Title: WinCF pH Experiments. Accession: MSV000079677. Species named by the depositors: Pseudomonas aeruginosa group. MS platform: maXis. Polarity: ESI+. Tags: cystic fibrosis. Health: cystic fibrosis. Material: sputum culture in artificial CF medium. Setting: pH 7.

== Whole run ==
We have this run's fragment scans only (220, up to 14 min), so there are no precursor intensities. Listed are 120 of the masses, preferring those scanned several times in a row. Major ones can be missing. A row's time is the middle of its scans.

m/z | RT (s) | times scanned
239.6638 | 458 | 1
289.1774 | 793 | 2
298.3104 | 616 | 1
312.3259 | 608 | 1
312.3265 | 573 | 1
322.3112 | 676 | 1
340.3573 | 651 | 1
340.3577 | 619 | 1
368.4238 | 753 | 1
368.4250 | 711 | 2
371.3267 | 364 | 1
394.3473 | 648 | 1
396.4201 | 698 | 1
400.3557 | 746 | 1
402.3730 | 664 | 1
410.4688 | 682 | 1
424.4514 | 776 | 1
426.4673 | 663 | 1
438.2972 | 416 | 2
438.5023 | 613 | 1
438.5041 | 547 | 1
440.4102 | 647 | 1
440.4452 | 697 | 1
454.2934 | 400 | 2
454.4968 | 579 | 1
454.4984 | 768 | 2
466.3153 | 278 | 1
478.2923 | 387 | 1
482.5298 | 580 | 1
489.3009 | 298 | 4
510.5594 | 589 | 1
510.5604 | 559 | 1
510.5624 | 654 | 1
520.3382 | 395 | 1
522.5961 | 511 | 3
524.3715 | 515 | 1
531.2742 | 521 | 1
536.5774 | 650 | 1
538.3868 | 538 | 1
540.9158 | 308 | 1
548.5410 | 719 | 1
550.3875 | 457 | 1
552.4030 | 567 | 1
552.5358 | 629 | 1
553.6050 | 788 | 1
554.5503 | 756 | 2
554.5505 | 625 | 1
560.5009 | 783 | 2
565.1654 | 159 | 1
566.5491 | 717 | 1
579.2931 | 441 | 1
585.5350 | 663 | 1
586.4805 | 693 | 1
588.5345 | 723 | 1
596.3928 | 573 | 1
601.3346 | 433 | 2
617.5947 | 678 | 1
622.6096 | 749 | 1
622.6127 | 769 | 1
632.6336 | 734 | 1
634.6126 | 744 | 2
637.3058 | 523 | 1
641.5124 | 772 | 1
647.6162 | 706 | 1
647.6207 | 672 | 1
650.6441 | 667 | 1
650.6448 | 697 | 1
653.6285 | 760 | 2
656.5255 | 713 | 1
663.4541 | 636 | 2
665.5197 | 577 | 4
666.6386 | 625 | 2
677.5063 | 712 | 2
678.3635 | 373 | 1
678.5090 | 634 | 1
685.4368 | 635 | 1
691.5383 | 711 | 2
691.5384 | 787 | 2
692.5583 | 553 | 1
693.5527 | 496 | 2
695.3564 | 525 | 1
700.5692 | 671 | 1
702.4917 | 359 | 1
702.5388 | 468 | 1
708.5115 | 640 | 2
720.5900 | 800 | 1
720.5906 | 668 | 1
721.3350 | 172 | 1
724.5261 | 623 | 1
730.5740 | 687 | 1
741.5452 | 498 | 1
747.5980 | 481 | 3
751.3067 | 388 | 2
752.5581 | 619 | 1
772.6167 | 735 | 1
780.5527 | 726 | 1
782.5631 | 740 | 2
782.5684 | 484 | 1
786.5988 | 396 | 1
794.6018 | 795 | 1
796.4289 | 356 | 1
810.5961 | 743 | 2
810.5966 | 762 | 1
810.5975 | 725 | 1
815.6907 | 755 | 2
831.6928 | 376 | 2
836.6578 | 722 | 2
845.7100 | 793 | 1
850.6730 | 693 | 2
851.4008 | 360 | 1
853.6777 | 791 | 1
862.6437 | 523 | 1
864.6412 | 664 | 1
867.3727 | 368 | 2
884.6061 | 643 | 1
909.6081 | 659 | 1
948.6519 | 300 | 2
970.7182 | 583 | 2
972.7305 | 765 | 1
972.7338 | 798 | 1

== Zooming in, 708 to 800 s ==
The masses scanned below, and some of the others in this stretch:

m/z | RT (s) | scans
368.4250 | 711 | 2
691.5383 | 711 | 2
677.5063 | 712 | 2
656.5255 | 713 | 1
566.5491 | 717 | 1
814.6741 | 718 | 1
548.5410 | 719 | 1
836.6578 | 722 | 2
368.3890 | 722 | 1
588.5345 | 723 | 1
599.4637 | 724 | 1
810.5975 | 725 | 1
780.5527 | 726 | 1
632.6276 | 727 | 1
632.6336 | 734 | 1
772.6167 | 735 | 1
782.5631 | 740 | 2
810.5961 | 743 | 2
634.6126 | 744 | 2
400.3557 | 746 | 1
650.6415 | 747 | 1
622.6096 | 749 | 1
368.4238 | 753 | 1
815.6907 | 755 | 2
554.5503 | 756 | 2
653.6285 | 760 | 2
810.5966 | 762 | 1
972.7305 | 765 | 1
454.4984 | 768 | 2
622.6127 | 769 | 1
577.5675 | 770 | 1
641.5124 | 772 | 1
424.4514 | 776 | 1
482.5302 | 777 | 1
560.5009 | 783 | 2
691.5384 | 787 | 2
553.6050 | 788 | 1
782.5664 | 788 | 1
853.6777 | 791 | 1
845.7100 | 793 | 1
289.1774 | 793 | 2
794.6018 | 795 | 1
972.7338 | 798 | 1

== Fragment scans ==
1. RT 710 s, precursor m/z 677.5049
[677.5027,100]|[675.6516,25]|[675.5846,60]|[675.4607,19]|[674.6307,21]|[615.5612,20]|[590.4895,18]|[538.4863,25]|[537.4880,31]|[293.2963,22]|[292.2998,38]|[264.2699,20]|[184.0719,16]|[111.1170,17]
By mass alone: 111.1170 C8H15+.

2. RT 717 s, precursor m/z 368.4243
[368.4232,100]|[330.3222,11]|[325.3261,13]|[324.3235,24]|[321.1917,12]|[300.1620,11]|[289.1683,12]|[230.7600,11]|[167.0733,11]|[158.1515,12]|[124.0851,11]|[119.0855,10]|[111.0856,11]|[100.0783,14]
Tentative composition C25H54N+. Some main peaks are unassigned, so the spectrum may be mixed.

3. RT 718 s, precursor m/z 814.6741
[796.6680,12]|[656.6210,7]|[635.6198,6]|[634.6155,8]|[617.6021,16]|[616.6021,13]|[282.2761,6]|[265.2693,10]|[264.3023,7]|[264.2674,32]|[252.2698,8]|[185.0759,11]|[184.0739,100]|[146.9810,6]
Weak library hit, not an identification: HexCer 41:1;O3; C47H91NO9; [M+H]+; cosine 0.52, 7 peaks.

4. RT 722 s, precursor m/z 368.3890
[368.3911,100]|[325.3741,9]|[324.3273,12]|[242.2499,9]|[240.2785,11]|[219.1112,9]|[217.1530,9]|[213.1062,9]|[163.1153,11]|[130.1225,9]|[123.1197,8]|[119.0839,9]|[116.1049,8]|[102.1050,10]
Tentative composition C24H50NO+.

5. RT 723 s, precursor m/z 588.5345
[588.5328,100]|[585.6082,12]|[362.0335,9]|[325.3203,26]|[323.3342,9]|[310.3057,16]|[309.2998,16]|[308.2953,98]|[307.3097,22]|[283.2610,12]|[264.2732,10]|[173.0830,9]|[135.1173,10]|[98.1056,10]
A weak lead: Cer 36:1;O2, C36H71NO3, [M+Na]+. This ion alone may not settle the call.
Peak assignments: 135.1173 C10H15+; 283.2610 C18H35O2+; 308.2953 C20H38NO+; 588.5328 C36H71NNaO3+ precursor

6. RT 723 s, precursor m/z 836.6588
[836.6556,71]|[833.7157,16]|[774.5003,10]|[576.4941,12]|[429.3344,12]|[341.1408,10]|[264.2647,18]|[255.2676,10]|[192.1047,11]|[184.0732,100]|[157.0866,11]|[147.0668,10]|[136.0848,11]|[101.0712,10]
Tentative composition C49H91NO7P+.
Peak assignments: 157.0866 C8H13O3+; 184.0732 C5H15NO4P+; 255.2676 C17H35O+; 429.3344 C28H45O3+; 836.6556 C49H91NO7P+ precursor

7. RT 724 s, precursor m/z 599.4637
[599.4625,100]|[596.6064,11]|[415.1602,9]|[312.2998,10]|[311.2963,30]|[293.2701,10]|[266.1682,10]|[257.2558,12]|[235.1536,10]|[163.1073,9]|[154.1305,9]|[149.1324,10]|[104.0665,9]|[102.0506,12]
By mass alone: 163.1073 C6H15N2O3+, 149.1324 C11H17+.

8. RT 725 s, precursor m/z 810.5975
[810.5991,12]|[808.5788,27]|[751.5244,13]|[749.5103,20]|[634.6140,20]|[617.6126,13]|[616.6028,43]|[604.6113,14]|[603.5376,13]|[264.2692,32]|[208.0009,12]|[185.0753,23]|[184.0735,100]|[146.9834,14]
Probably PC 38:4, C46H84NO8P, as [M+H]+.
Peak assignments: 146.9834 C4H4O4P+; 184.0735 C5H15NO4P+; 208.0009 C5H7NO6P+; 264.2692 C18H34N+; 603.5376 C39H71O4+; 616.6028 C41H78NO2+ loss of C5H7O6P; 634.6140 C41H80NO3+ loss of C5H5O5P; 751.5244 C43H76O8P+ loss of C3H9N; 810.5991 C46H85NO8P+ precursor

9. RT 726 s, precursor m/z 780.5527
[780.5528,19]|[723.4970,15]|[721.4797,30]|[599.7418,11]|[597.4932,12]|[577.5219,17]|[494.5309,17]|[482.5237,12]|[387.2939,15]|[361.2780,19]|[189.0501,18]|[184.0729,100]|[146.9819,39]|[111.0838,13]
Tentative composition C44H79NO8P+. Class: Glycerophospholipids.
Peak assignments: 184.0729 C5H15NO4P+; 361.2780 C26H35N+•; 387.2939 C28H37N+•; 494.5309 C33H68NO+; 721.4797 C41H70O8P+ loss of C3H9N; 723.4970 C41H72O8P+ loss of C3H7N; 780.5528 C44H79NO8P+ precursor

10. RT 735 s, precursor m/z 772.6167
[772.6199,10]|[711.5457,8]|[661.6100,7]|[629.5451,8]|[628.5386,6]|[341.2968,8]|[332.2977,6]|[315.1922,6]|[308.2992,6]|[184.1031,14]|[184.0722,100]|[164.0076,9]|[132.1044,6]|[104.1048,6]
A weak lead: PC O-36:2, C44H86NO7P, [M+H]+.
Peak assignments: 184.0722 C5H15NO4P+; 315.1922 C13H32O6P+; 628.5386 C37H75NO4P+ loss of C7H12O3; 661.6100 C43H81O4+ loss of CH6NO3P; 772.6199 C44H87NO7P+ precursor

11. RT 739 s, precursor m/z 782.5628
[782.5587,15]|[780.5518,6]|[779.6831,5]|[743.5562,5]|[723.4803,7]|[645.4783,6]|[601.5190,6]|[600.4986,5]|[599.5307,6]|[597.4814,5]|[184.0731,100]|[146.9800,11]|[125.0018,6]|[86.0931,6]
Tentative composition C42H82NNaO8P+. A better scan would help confirm this.
Peak assignments: 600.4986 C36H67NNaO4+ loss of C6H15O4P; 645.4783 C34H71NaO7P+ loss of C8H11NO; 782.5587 C42H82NNaO8P+ precursor

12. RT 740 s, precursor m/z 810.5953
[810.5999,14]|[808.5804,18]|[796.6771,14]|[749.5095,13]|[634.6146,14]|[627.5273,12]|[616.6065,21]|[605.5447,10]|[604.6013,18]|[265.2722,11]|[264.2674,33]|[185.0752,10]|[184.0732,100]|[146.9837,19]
Probably PC 38:4, C46H84NO8P, as [M+H]+. A better scan would help confirm this.
Peak assignments: 146.9837 C4H4O4P+; 184.0732 C5H15NO4P+; 264.2674 C18H34N+; 604.6013 C40H78NO2+; 634.6146 C41H80NO3+ loss of C5H5O5P; 810.5999 C46H85NO8P+ precursor

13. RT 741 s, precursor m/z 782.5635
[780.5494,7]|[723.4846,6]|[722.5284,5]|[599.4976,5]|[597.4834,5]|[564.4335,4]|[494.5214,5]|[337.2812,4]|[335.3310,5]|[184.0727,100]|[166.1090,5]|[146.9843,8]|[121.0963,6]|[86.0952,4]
Ion C44H81NO8P+, likely [M+H]+ of C44H80NO8P; structure open. A better scan would help confirm this.
Peak assignments: 146.9843 C4H4O4P+; 184.0727 C5H15NO4P+; 335.3310 C23H43O+

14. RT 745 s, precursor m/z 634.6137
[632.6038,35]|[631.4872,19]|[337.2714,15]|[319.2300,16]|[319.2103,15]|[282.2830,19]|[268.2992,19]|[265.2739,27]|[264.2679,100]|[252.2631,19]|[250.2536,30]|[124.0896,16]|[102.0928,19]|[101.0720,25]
A weak lead: Cer 41:1;O3, C41H81NO4, [M+H-H2O]+.

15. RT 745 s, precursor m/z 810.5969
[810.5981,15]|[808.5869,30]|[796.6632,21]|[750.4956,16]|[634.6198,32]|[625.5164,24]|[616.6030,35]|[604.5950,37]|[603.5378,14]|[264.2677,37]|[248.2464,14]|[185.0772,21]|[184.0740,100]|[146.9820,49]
Tentative composition C46H85NO8P+. Class: Glycerophospholipids.
Peak assignments: 184.0740 C5H15NO4P+; 264.2677 C18H34N+; 603.5378 C39H71O4+; 616.6030 C41H78NO2+ loss of C5H7O6P; 810.5981 C46H85NO8P+ precursor

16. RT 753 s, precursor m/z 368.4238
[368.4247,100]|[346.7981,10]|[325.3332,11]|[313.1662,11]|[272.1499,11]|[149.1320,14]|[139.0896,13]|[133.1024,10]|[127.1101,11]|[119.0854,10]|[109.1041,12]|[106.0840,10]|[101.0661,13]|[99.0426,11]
Tentative composition C25H54N+. A better scan would help confirm this.

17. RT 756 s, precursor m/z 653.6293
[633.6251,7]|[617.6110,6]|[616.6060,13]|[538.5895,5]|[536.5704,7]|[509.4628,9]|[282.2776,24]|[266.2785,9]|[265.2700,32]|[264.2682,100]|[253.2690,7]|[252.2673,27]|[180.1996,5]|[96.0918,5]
A weak lead: Cer 41:1;O3, C41H81NO4, [M+H]+. What was isolated is the M+1 isotope of that ion.

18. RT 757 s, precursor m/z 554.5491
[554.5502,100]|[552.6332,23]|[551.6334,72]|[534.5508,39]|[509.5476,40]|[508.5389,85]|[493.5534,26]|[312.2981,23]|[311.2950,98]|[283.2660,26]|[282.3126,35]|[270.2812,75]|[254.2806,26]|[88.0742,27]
Tentative composition C35H72NO3+. A better scan would help confirm this.

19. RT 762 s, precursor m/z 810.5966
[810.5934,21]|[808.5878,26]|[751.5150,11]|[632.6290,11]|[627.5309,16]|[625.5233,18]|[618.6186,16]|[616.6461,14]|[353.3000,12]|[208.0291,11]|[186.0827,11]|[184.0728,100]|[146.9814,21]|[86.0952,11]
Tentative composition C46H85NO8P+.
Peak assignments: 184.0728 C5H15NO4P+; 618.6186 C41H80NO2+ loss of C5H5O6P; 627.5309 C41H71O4+ loss of C5H14NO4P

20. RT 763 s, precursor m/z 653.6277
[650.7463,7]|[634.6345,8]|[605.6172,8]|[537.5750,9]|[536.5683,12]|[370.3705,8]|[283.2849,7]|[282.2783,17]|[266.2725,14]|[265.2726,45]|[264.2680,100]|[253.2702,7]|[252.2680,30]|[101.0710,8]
A weak lead: Cer 41:1;O3, C41H81NO4, [M+H]+. What was isolated is the M+1 isotope of that ion.

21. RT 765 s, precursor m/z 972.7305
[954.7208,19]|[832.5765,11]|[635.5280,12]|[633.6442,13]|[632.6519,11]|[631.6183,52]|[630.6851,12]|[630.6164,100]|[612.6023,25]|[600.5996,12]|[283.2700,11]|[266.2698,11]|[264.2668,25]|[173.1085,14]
Ion C54H102NO13+, likely [M+H]+ of C54H101NO13; structure open. Class: Sphingolipids.
Peak assignments: 264.2668 C18H34N+; 630.6164 C42H80NO2+; 635.5280 C39H71O6+; 832.5765 C44H82NO13+ loss of C10H20; 954.7208 C54H100NO12+ loss of H2O

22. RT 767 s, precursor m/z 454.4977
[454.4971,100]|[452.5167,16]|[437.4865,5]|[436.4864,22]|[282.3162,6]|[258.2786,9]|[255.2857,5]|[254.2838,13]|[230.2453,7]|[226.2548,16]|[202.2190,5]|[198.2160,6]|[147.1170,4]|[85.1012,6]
Tentative composition C30H64NO+.

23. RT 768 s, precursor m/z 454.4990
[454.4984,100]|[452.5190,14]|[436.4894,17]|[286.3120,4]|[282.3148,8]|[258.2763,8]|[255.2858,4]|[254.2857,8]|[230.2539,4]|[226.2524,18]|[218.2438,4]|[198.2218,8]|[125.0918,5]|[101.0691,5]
Tentative composition C30H64NO+.

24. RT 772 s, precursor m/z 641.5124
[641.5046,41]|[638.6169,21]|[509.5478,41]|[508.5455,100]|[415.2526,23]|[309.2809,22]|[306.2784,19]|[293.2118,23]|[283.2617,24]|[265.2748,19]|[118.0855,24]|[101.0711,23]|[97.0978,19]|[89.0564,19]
Tentative composition C39H70NaO5+. The call may need more than this one scan. Some main peaks are unassigned, so the spectrum may be mixed.

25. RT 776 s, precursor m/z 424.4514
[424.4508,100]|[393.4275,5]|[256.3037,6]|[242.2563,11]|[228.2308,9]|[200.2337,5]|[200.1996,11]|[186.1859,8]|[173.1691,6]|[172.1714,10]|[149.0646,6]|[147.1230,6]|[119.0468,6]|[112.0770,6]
Tentative composition C28H58NO+.

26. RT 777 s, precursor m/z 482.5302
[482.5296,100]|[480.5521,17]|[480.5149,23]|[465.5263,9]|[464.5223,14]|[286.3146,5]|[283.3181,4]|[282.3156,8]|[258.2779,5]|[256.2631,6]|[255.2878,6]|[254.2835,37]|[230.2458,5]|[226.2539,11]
Ion C32H68NO+, likely [M+H]+ of C32H67NO; structure open.
Peak assignments: 226.2539 C15H32N+; 254.2835 C17H36N+; 256.2631 C16H34NO+; 258.2779 C16H36NO+; 282.3156 C19H40N+; 482.5296 C32H68NO+ precursor
Chance of each structure for C32H67NO [M+H]+: N-hexadecylhexadecan-1-amine oxide, CCCCCCCCCCCCCCCC[NH+]([O-])CCCCCCCCCCCCCCCC, p=26%; CCCCCCCCCCCCCCCCCC[NH+]([O-])CCCCCCCCCCCCCC (in silico), p=5%; something else, p=69%

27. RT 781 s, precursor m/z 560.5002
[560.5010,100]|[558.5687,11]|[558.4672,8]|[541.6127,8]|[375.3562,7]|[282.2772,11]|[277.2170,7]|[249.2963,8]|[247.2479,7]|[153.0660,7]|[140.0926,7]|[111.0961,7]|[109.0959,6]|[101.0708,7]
Tentative composition C34H67NNaO3+. This ion alone may not settle the call.

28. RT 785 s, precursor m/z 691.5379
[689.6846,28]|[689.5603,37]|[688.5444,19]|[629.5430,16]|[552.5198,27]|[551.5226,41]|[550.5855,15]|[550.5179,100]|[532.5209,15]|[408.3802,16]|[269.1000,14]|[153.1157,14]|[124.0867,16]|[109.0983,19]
Tentative composition C37H76N2O7P+. A better scan would help confirm this.

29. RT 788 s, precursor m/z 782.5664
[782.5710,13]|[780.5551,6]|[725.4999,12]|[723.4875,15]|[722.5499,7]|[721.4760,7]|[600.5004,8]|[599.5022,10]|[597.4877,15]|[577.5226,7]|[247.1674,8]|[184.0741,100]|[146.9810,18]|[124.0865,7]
Ion C44H81NO8P+, likely [M+H]+ of C44H80NO8P; structure open. Class: Glycerophospholipids.
Peak assignments: 184.0741 C5H15NO4P+; 247.1674 C16H23O2+; 599.5022 C39H67O4+ loss of C5H14NO4P; 600.5004 C38H66NO4+ loss of C6H15O4P; 722.5499 C42H77NO6P+ loss of C2H4O2; 725.4999 C40H72NO8P+•; 782.5710 C44H81NO8P+ precursor

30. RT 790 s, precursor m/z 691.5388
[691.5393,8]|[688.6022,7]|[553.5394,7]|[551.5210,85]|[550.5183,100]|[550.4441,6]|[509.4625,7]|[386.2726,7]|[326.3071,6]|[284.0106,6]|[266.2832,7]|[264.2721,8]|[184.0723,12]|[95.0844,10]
Tentative composition C37H76N2O7P+.
Peak assignments: 95.0844 C7H11+; 184.0723 C5H15NO4P+; 266.2832 C18H36N+; 326.3071 C20H40NO2+; 550.5183 C35H68NO3+ loss of C2H8NO4P; 691.5393 C37H76N2O7P+ precursor

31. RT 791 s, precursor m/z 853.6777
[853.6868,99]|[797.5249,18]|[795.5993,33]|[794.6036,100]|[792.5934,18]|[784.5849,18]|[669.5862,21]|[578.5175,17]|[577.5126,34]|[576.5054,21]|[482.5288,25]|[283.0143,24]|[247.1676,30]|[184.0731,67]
Neutral losses: C3H9N to 794.6036.

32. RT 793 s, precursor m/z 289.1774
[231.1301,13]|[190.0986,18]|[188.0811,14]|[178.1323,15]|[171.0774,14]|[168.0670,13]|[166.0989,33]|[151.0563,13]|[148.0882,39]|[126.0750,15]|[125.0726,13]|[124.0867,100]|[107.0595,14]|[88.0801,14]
No annotation.

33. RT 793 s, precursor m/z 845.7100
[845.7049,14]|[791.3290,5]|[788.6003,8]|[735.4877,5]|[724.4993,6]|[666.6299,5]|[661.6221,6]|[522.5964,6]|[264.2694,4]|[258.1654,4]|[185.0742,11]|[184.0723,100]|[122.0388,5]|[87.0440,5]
Tentative composition C48H98N2O7P+.
Peak assignments: 87.0440 C4H7O2+; 184.0723 C5H15NO4P+; 264.2694 C18H34N+; 522.5964 C36H76N+; 845.7049 C48H98N2O7P+ precursor

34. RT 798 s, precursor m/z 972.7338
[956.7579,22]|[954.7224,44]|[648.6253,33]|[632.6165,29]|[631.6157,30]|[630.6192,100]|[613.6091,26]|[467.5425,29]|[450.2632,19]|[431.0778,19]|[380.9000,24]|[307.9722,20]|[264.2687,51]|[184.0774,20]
Probably Hex2Cer 42:2;O2, C54H101NO13, as [M+H]+.

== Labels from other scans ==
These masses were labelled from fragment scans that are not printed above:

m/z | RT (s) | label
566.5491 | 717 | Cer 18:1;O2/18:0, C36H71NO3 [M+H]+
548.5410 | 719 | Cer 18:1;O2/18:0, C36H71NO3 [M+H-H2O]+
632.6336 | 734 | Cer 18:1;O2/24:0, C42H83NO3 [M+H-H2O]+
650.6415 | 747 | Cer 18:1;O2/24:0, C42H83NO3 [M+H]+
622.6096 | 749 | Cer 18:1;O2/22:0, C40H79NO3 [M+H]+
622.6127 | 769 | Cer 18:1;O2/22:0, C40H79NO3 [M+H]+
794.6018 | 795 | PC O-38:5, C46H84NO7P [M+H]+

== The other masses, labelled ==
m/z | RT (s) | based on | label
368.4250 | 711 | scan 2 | tentatively C25H54N+ (the spectrum may be mixed)
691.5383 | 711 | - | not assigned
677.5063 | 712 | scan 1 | not assigned
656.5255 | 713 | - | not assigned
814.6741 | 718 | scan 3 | not assigned
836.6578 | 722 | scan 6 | tentatively C49H91NO7P+
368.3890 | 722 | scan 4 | tentatively C24H50NO+
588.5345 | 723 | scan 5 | tentatively Cer 36:1;O2, C36H71NO3 [M+Na]+
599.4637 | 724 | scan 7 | not assigned
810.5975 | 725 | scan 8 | likely PC 38:4, C46H84NO8P [M+H]+
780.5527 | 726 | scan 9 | tentatively C44H79NO8P+
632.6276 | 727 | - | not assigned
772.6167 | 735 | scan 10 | tentatively PC O-36:2, C44H86NO7P [M+H]+
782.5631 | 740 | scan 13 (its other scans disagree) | probably C44H80NO8P [M+H]+
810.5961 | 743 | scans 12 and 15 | likely PC 38:4, C46H84NO8P [M+H]+
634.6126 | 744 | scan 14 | tentatively Cer 41:1;O3, C41H81NO4 [M+H-H2O]+
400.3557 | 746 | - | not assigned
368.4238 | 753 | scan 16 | tentatively C25H54N+
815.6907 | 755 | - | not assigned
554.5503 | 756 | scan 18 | tentatively C35H72NO3+
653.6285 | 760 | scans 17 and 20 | perhaps an isotope peak of C41H82NO4+
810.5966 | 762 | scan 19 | tentatively C46H85NO8P+
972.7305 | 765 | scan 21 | probably C54H101NO13 [M+H]+
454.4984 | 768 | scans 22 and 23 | tentatively C30H64NO+
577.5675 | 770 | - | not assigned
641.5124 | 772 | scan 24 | tentatively C39H70NaO5+ (the spectrum may be mixed)
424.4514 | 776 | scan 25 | tentatively C28H58NO+
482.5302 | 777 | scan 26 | probably C32H67NO [M+H]+
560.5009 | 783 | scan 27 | tentatively C34H67NNaO3+
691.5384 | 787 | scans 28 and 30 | tentatively C37H76N2O7P+
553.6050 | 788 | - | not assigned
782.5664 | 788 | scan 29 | probably C44H80NO8P [M+H]+
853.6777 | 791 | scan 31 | not assigned
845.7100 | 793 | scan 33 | tentatively C48H98N2O7P+
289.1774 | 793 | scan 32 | not assigned
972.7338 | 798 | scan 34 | likely Hex2Cer 42:2;O2, C54H101NO13 [M+H]+